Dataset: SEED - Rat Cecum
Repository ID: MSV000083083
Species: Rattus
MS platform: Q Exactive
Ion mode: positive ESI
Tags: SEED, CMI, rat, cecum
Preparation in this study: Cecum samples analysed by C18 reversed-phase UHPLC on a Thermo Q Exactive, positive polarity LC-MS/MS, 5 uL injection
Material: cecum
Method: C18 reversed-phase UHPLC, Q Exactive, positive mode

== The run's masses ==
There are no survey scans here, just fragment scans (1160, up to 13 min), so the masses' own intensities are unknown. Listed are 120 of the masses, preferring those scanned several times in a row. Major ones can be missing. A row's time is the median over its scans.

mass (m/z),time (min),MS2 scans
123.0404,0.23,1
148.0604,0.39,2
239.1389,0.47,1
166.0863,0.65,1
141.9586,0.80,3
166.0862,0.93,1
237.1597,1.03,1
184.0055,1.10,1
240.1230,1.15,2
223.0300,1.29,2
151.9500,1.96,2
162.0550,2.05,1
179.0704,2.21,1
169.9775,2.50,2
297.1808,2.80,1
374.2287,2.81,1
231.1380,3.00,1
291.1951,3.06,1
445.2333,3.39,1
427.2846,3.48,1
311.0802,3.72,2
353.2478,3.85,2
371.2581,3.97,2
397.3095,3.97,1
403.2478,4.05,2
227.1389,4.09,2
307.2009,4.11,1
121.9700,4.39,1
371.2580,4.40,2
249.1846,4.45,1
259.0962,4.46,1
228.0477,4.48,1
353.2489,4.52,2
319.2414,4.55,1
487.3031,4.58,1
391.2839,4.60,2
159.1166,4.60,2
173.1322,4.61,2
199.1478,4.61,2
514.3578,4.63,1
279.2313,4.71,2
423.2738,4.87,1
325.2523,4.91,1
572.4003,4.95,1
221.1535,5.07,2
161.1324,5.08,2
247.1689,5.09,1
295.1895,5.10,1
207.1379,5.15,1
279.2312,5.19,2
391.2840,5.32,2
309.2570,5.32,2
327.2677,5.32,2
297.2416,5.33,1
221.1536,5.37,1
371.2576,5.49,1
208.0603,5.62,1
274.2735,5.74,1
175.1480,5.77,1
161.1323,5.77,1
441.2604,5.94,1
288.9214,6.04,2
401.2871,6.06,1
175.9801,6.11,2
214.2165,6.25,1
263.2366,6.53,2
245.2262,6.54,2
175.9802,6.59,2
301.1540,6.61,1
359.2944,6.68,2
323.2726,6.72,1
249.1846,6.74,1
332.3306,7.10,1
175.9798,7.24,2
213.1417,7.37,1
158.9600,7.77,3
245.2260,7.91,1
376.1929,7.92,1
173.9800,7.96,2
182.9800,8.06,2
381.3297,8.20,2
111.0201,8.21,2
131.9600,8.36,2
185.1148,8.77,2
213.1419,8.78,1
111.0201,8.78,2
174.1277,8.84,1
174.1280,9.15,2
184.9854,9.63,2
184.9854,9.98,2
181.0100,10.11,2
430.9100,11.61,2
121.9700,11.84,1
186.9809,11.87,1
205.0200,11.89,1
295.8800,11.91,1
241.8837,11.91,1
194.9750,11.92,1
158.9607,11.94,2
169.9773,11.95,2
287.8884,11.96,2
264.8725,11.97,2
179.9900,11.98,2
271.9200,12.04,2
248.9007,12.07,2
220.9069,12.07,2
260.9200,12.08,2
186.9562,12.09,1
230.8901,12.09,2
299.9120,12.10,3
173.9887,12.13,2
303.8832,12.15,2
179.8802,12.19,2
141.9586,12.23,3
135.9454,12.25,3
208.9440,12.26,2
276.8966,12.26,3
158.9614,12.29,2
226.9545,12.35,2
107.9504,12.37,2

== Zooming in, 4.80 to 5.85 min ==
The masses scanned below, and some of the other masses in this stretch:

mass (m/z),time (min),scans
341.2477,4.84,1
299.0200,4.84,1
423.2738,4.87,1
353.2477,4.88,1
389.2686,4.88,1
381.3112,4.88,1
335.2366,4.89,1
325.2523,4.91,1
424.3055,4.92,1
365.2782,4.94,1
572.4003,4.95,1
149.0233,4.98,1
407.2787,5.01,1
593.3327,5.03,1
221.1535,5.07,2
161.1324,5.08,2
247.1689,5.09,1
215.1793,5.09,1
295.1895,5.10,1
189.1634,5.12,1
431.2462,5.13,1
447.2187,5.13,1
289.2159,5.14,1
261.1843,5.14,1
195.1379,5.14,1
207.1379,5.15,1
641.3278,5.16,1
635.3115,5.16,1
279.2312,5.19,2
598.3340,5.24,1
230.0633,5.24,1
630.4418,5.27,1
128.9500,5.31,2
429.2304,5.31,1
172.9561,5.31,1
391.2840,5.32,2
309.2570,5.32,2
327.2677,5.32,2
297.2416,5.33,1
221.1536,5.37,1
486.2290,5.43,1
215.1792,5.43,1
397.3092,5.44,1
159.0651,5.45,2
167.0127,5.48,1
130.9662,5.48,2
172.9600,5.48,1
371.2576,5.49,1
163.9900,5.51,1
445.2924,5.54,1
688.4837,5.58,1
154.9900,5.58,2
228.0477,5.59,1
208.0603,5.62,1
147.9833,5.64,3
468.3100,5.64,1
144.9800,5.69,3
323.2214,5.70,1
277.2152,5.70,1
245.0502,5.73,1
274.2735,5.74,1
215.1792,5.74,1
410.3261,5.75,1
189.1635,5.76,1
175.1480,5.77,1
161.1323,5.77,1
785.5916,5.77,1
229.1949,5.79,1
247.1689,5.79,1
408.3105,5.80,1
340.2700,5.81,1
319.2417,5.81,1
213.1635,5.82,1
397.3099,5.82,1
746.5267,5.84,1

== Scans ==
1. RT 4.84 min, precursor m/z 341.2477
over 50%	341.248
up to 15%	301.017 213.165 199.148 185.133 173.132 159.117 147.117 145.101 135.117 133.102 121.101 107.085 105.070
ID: Ion formula C23H33O2+; adduct and structure open.
Chance of each structure: Nor-3k, 7a-COOH, CC(CC(=O)O)C1CCC2C3C(O)CC4CC(=O)CCC4(C)C3CCC12C as [M+H-2H2O]+ (10%) | CC(CCC(=O)O)C1CCC2C3CCC4CC(O)CCC4(C)C3CC3OC312 as [M+H-2H2O]+ (5%) | CC12CCC(O)CC1CCC1C2CC(=O)C2(C)C(CCCC(=O)O)CCC12 as [M+H-2H2O]+ (4%) | CC12CCC(O)CC1=CCC1C2CCC2(C)C(c3ccoc3)CCC12 as [M+H]+ (3%) | something else (78%)
Fragment ions: 341.248 = precursor | 213.165 = C16H21+ | 199.148 = C15H19+ | 185.133 = C14H17+ | 173.132 = C13H17+ | 159.117 = C12H15+ | 147.117 = C11H15+ | 145.101 = C11H13+ | 135.117 = C10H15+ | 133.102 = C10H13+ | 121.101 = C9H13+ | 107.085 = C8H11+ | 105.070 = C8H9+

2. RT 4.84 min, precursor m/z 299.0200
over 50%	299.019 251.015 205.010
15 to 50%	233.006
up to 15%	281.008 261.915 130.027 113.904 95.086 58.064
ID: Tentative formulas, best first: C10H12NaO7S+ 0.54; C16H11O2S2+ 0.12. Top candidate: [M+Na]+ of C10H12O7S. Assuming C10H12NaO7S+: peaks explained: 281.008 C10H10NaO6S+, 251.015 C9H8NaO7+, 205.010 C8H6NaO5+, 95.086 C7H11+.

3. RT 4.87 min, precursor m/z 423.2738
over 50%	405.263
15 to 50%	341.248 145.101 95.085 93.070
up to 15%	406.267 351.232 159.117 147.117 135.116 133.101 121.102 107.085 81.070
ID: Ion C24H39O6+, likely [M+H]+ of C24H38O6; structure open.
Fragment ions: 405.263 = C24H37O5+ (loss of H2O) | 351.232 = C24H31O2+ | 341.248 = C23H33O2+ | 159.117 = C12H15+ | 147.117 = C11H15+ | 145.101 = C11H13+ | 135.116 = C10H15+ | 133.101 = C10H13+ | 121.102 = C9H13+ | 107.085 = C8H11+ | 95.085 = C7H11+ | 93.070 = C7H9+ | 81.070 = C6H9+

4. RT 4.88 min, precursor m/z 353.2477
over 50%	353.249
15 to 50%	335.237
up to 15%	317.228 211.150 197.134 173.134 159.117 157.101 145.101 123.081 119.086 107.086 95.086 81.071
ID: Ion formula C24H33O2+; adduct and structure open. Class: Steroids and steroid derivatives.
Fragment ions: 353.249 = precursor | 335.237 = C24H31O+ (loss of H2O) | 159.117 = C12H15+ | 157.101 = C12H13+ | 145.101 = C11H13+ | 123.081 = C8H11O+ | 119.086 = C9H11+ | 107.086 = C8H11+ | 95.086 = C7H11+ | 81.071 = C6H9+

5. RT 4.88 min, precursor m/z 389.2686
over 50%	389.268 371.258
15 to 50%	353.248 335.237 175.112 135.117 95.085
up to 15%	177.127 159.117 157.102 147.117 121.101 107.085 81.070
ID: Ion formula C24H37O4+; adduct and structure open. Class: Steroids and steroid derivatives.
Fragment ions: 389.268 = precursor | 371.258 = C24H35O3+ (loss of H2O) | 353.248 = C24H33O2+ (loss of 2 H2O) | 335.237 = C24H31O+ (loss of 3 H2O) | 177.127 = C12H17O+ | 175.112 = C12H15O+ | 159.117 = C12H15+ | 157.102 = C12H13+ | 147.117 = C11H15+ | 135.117 = C10H15+ | 121.101 = C9H13+ | 107.085 = C8H11+ | 95.085 = C7H11+ | 81.070 = C6H9+

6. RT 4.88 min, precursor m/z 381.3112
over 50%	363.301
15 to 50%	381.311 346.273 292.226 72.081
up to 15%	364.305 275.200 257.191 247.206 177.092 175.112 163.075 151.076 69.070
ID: Ion C22H41N2O3+, likely [M+H]+ of C22H40N2O3; structure open.
Fragment ions: 381.311 = precursor | 363.301 = C22H39N2O2+ (loss of H2O) | 346.273 = C22H36NO2+ (loss of H2O + NH3) | 292.226 = C18H30NO2+ (loss of C4H11NO) | 247.206 = C17H27O+ | 163.075 = C10H11O2+ | 151.076 = C9H11O2+ | 72.081 = C4H10N+ | 69.070 = C5H9+

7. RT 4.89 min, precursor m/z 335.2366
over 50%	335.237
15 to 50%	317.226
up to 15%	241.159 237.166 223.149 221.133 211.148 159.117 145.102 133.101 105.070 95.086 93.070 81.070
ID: Ion formula C24H31O+; adduct and structure open. May be an in-source fragment.
Fragment ions: 335.237 = precursor | 317.226 = C24H29+ (loss of H2O) | 241.159 = C17H21O+ (loss of C7H10) | 223.149 = C17H19+ | 211.148 = C16H19+ | 159.117 = C12H15+ | 145.102 = C11H13+ | 133.101 = C10H13+ | 105.070 = C8H9+ | 95.086 = C7H11+ | 93.070 = C7H9+ | 81.070 = C6H9+

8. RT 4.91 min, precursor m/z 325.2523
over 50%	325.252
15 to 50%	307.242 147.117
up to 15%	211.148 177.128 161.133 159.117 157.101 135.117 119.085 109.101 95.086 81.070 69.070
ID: Ion formula C23H33O+; adduct and structure open. Class: Steroids and steroid derivatives.
Chance of each structure for C23H34O2 [M+H-H2O]+: CC12CCC(O)CC1=CCC1C2CCC2(C)C1CC1CCCC(=O)C12 (16%) | CC(CC=O)C1CCC2C3=CC=C4CC(O)CCC4(C)C3CCC21C (15%) | CC(C=O)C1CCC2C3=CC=C4CC(O)CC(C)C4(C)C3CCC21C (6%) | C=CC(C)C1C(=O)CC2C3CC=C4CC(O)CCC4(C)C3CCC21C (6%) | CC(C=O)=CC1CCC2C3CC=C4CC(O)CCC4(C)C3CCC12C (5%) | something else (52%)
Fragment ions: 325.252 = precursor | 307.242 = C23H31+ (loss of H2O) | 211.148 = C16H19+ | 177.128 = C12H17O+ | 161.133 = C12H17+ | 159.117 = C12H15+ | 157.101 = C12H13+ | 147.117 = C11H15+ | 135.117 = C10H15+ | 119.085 = C9H11+ | 109.101 = C8H13+ | 95.086 = C7H11+ | 81.070 = C6H9+ | 69.070 = C5H9+

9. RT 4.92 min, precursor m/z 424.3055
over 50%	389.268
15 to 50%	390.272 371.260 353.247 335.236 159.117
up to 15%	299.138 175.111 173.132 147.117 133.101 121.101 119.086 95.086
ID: Likely CC(CCC(=O)O)C1CCC2C3C(=O)C(O)C4CC(O)CCC4(C)C3CCC12C or a close isomer (C24H38O5, [M+NH4]+). Class: Steroids and steroid derivatives.
Chance of each structure for C24H38O5 [M+NH4]+: CC(CCC(=O)O)C1CCC2C3C(=O)C(O)C4CC(O)CCC4(C)C3CCC12C (14%) | something else (86%)
Fragment ions: 389.268 = C24H37O4+ (loss of H2O + NH3) | 353.247 = C24H33O2+ | 335.236 = C24H31O+ | 175.111 = C12H15O+ | 173.132 = C13H17+ | 159.117 = C12H15+ | 147.117 = C11H15+ | 133.101 = C10H13+ | 121.101 = C9H13+ | 119.086 = C9H11+ | 95.086 = C7H11+

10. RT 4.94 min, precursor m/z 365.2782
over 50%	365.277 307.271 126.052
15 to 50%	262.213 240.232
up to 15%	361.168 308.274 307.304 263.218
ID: [M+Na]+ of C19H38N2O3: Lauramidopropyl betaine, CCCCCCCCCCCC(=O)NCCC[N+](C)(C)CC(=O)[O-], or an isomer much like it. Class: Carboxylic acids and derivatives.
Fragment ions: 365.277 = precursor | 307.271 = C17H36N2NaO+ (loss of C2H2O2) | 262.213 = C15H29NNaO+ | 240.232 = C15H30NO+ | 126.052 = C4H9NNaO2+

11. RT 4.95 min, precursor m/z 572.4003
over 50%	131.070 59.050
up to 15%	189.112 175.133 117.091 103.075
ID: Ion C27H58NO11+, likely [M+NH4]+ of C27H54O11; structure open.
Chance of each structure for C27H54O11 [M+NH4]+: CC(O)COC(C)COC(C)COC(C)COC(C)COC(C)COC(C)COC(C)COC(C)C(=O)O (in silico) (10%) | CC(O)COC(C)COC(C)COC(C)C(=O)OC(C)COC(C)COC(C)COC(C)COC(C)CO (8%) | CC(O)COC(C)COC(C)COC(C)COC(C)COC(C)COC(C)COC(C)COCCC(=O)O (7%) | something else (75%)
Fragment ions: 131.070 = C6H11O3+ | 117.091 = C6H13O2+ | 103.075 = C5H11O2+ | 59.050 = C3H7O+

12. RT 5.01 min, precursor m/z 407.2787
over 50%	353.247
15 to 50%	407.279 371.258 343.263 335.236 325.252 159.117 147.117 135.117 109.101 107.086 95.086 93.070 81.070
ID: Ion C24H39O5+, likely [M+H]+ of C24H38O5; structure open. Class: Steroids and steroid derivatives.
Chance of each structure for C24H38O5 [M+H]+: CC(CCC(=O)O)C1CCC2C3C(=O)C(O)C4CC(O)CCC4(C)C3CCC12C (14%) | 3alpha,12beta-Dihydroxy-11-oxo-5beta-cholan-24-oic Acid, CC(CCC(=O)O)C1CCC2C3CCC4CC(O)CCC4(C)C3C(=O)C(O)C12C (6%) | 7-Ketodeoxycholic acid, CC(CCC(=O)O)C1CCC2C3C(=O)CC4CC(O)CCC4(C)C3CC(O)C12C (4%) | CC(CCC(=O)O)C1CCC2C3CCC4CC(O)CCC4(C)C3CC(=O)OC12C (4%) | something else (72%)
Fragment ions: 407.279 = precursor | 371.258 = C24H35O3+ (loss of 2 H2O) | 353.247 = C24H33O2+ (loss of 3 H2O) | 343.263 = C23H35O2+ (loss of CH2O2 + H2O) | 335.236 = C24H31O+ | 325.252 = C23H33O+ | 159.117 = C12H15+ | 147.117 = C11H15+ | 135.117 = C10H15+ | 109.101 = C8H13+ | 107.086 = C8H11+ | 95.086 = C7H11+ | 93.070 = C7H9+ | 81.070 = C6H9+

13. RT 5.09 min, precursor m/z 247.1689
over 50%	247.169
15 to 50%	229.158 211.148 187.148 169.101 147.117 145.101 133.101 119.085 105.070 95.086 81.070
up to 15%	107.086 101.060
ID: Ion formula C16H23O2+; adduct and structure open.
Fragment ions: 247.169 = precursor | 229.158 = C16H21O+ (loss of H2O) | 211.148 = C16H19+ (loss of 2 H2O) | 187.148 = C14H19+ (loss of C2H4O2) | 169.101 = C13H13+ | 147.117 = C11H15+ | 145.101 = C11H13+ | 133.101 = C10H13+ | 119.085 = C9H11+ | 107.086 = C8H11+ | 105.070 = C8H9+ | 101.060 = C5H9O2+ | 95.086 = C7H11+ | 81.070 = C6H9+

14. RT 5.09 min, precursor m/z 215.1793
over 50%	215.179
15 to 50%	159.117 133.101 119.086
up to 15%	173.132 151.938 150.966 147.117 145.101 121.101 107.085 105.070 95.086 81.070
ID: Ion formula C16H23+; adduct and structure open.
Fragment ions: 215.179 = precursor | 173.132 = C13H17+ (loss of C3H6) | 159.117 = C12H15+ (loss of C4H8) | 147.117 = C11H15+ (loss of C5H8) | 145.101 = C11H13+ (loss of C5H10) | 133.101 = C10H13+ (loss of C6H10) | 121.101 = C9H13+ (loss of C7H10) | 119.086 = C9H11+ (loss of C7H12) | 107.085 = C8H11+ | 105.070 = C8H9+ | 95.086 = C7H11+ | 81.070 = C6H9+

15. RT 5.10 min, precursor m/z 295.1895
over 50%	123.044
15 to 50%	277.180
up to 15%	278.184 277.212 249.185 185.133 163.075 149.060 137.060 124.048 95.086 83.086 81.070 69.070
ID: Ion C17H27O4+, likely [M+H]+ of C17H26O4; structure open.
Chance of each structure for C17H26O4 [M+H]+: O=C(O)CCCCCCCCCCc1cc(O)cc(O)c1 (in silico) (20%) | 11-(3,4-dihydroxyphenyl)undecanoic acid, O=C(O)CCCCCCCCCCc1ccc(O)c(O)c1 (4%) | something else (76%)
Fragment ions: 277.180 = C17H25O3+ (loss of H2O) | 163.075 = C10H11O2+ | 149.060 = C9H9O2+ | 123.044 = C7H7O2+ | 83.086 = C6H11+

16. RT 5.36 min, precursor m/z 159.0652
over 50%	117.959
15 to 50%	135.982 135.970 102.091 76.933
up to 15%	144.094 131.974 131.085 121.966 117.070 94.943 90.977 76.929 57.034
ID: Reads as inorganic or metal-containing ion.

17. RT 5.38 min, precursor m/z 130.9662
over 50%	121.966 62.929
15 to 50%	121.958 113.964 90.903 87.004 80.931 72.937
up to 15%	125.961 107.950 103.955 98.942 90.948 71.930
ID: Reads as inorganic or metal-containing ion.

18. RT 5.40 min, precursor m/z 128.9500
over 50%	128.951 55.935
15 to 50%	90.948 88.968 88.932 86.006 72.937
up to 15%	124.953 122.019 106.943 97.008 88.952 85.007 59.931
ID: Reads as inorganic or metal-containing ion.

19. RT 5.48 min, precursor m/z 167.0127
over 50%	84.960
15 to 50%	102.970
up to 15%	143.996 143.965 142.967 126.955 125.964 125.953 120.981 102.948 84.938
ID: Reads as inorganic or metal-containing ion.

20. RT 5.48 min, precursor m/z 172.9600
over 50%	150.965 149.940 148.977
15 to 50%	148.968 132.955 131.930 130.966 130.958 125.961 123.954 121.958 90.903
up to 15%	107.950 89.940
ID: Reads as inorganic or metal-containing ion.

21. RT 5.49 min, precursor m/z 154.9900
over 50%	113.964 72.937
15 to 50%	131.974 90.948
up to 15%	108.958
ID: Reads as inorganic or metal-containing ion.

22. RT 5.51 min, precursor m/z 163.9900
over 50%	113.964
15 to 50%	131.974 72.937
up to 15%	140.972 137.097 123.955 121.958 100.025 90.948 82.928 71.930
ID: Reads as inorganic or metal-containing ion.

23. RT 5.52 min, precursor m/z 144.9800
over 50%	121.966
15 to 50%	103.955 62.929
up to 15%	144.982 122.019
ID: Reads as inorganic or metal-containing ion. This scan alone may not settle the call.

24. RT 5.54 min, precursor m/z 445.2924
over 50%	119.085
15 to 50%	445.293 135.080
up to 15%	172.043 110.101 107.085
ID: Low-mass fragments fit 135.080 C9H11O+, 119.085 C9H11+, 107.085 C8H11+. Tentative formulas, best first: C25H42NaO5+ 0.27.

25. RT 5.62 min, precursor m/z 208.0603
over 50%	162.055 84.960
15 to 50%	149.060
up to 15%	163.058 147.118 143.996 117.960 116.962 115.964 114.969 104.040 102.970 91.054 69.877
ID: Ion C10H10NO4+, likely [M+H]+ of C10H9NO4; structure open. This scan alone may not settle the call.
Chance of each structure for C10H9NO4 [M+H]+: 2-(6-hydroxy-2-oxo-1,3-dihydroindol-3-yl)acetic acid, O=C(O)CC1C(=O)Nc2cc(O)ccc21 (8%) | 2-(7-hydroxy-2-oxo-1,3-dihydroindol-3-yl)acetic acid, O=C(O)CC1C(=O)Nc2c(O)cccc21 (5%) | 2-(5-hydroxy-2-oxo-1,3-dihydroindol-3-yl)acetic acid, O=C(O)CC1C(=O)Nc2ccc(O)cc21 (in silico) (4%) | 2-(5,6-dihydroxy-1H-indol-3-yl)acetic acid, O=C(O)Cc1c[nH]c2cc(O)c(O)cc12 (3%) | something else (80%)
Fragment ions: 162.055 = C9H8NO2+ (loss of CH2O2) | 149.060 = C9H9O2+ (loss of CHNO2)

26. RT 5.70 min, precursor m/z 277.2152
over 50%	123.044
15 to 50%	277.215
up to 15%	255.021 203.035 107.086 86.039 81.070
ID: Tentative composition C18H29O2+.
Fragment ions: 277.215 = precursor | 123.044 = C7H7O2+ | 107.086 = C8H11+ | 81.070 = C6H9+

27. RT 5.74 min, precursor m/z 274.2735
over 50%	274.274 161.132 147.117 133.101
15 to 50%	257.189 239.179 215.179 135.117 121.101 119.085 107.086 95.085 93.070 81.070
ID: Tentative composition C16H36NO2+.

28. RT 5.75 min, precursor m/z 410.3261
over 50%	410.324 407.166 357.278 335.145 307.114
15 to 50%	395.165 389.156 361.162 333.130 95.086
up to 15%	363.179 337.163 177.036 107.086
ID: Tentative composition C24H44NO4+. Some main peaks are unassigned, so the spectrum may be mixed.

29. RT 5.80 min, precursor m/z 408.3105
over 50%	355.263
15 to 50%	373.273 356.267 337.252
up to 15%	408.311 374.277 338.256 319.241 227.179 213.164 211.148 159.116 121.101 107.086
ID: Tentatively 7alpha-hydroxy-3-oxo-5beta-cholan-24-oate, CC(CCC(=O)O)C1CCC2C3C(O)CC4CC(=O)CCC4(C)C3CCC12C or a related isomer (C24H38O4, [M+NH4]+). Class: Steroids and steroid derivatives.
Fragment ions: 408.311 = precursor | 373.273 = C24H37O3+ (loss of H2O + NH3) | 355.263 = C24H35O2+ (loss of 2 H2O + NH3) | 337.252 = C24H33O+ | 319.241 = C24H31+ | 213.164 = C16H21+ | 211.148 = C16H19+ | 159.116 = C12H15+ | 121.101 = C9H13+ | 107.086 = C8H11+

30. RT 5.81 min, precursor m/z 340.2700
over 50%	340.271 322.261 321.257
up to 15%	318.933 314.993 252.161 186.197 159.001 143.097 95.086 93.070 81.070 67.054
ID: Tentative composition C24H35O+. The selected precursor is its M+1 isotope peak.

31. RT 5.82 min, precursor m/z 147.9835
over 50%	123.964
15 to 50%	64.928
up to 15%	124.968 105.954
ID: Reads as inorganic or metal-containing ion.

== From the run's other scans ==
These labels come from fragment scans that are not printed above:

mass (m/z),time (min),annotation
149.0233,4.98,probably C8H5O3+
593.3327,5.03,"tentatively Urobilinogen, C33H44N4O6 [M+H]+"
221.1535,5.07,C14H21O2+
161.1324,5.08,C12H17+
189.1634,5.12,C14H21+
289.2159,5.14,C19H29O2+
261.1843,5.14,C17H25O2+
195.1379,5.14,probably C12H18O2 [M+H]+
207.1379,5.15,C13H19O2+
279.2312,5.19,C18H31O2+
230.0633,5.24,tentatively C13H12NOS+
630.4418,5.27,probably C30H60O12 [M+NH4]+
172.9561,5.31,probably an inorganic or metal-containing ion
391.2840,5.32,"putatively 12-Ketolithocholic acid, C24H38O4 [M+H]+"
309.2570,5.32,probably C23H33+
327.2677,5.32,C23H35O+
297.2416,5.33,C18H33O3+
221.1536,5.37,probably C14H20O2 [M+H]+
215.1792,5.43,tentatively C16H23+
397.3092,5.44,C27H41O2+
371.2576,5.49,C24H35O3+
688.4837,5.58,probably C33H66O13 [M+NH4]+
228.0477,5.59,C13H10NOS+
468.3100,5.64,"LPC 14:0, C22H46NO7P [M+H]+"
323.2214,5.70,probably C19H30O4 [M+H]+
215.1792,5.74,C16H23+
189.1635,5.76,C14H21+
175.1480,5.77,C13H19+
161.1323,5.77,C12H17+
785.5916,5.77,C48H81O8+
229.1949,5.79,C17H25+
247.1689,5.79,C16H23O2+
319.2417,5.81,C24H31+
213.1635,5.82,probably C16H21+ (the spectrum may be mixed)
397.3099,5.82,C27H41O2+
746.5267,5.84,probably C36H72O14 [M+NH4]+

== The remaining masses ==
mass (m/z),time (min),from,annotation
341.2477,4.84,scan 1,C23H33O2+
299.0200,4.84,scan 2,unassigned
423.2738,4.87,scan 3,probably C24H38O6 [M+H]+
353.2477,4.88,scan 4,C24H33O2+
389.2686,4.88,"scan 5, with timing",probably [M+H-H2O]+ of the molecule that gives 424.3055 (C24H38O5)
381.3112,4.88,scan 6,probably C22H40N2O3 [M+H]+
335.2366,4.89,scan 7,C24H31O+
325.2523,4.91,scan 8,C23H33O+
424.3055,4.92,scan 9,"likely CC(CCC(=O)O)C1CCC2C3C(=O)C(O)C4CC(O)CCC4(C)C3CCC12C or an isomer, C24H38O5 [M+NH4]+"
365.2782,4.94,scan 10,"Lauramidopropyl betaine or an isomer, C19H38N2O3 [M+Na]+, usually a lab contaminant"
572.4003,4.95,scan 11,probably C27H54O11 [M+NH4]+
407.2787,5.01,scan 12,probably C24H38O5 [M+H]+
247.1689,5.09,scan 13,C16H23O2+
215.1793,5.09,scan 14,C16H23+
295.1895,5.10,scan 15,probably C17H26O4 [M+H]+
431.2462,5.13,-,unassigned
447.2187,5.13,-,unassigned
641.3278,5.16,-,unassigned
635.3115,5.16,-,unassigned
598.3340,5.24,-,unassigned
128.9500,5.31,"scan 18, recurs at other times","probably an inorganic or metal-containing ion (perhaps background, or a peak's tail)"
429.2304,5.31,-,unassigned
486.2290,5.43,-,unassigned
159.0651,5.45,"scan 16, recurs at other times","probably an inorganic or metal-containing ion (perhaps background, or a peak's tail)"
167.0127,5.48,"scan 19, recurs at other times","probably an inorganic or metal-containing ion (perhaps background, or a peak's tail)"
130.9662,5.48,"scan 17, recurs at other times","probably an inorganic or metal-containing ion (perhaps background, or a peak's tail)"
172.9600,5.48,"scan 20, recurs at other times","probably an inorganic or metal-containing ion (perhaps background, or a peak's tail)"
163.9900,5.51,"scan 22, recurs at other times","probably an inorganic or metal-containing ion (perhaps background, or a peak's tail)"
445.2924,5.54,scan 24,unassigned
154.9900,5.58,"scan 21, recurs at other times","probably an inorganic or metal-containing ion (perhaps background, or a peak's tail)"
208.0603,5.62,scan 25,probably C10H9NO4 [M+H]+
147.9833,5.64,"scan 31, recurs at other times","probably an inorganic or metal-containing ion (perhaps background, or a peak's tail)"
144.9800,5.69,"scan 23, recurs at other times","probably an inorganic or metal-containing ion (perhaps background, or a peak's tail)"
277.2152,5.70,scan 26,tentatively C18H29O2+
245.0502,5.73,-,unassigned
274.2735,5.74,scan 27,tentatively C16H36NO2+
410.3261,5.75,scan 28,tentatively C24H44NO4+ (the spectrum may be mixed)
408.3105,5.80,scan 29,"tentatively 7alpha-hydroxy-3-oxo-5beta-cholan-24-oate or an isomer, C24H38O4 [M+NH4]+"
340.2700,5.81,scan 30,perhaps an isotope peak of C24H35O+

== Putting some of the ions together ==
- At 4.92 min, 2 masses probably come from one molecule, likely CC(CCC(=O)O)C1CCC2C3C(=O)C(O)C4CC(O)CCC4(C)C3CCC12C or an isomer (C24H38O5): 424.3055 [M+NH4]+ and 389.2686 [M+H-H2O]+.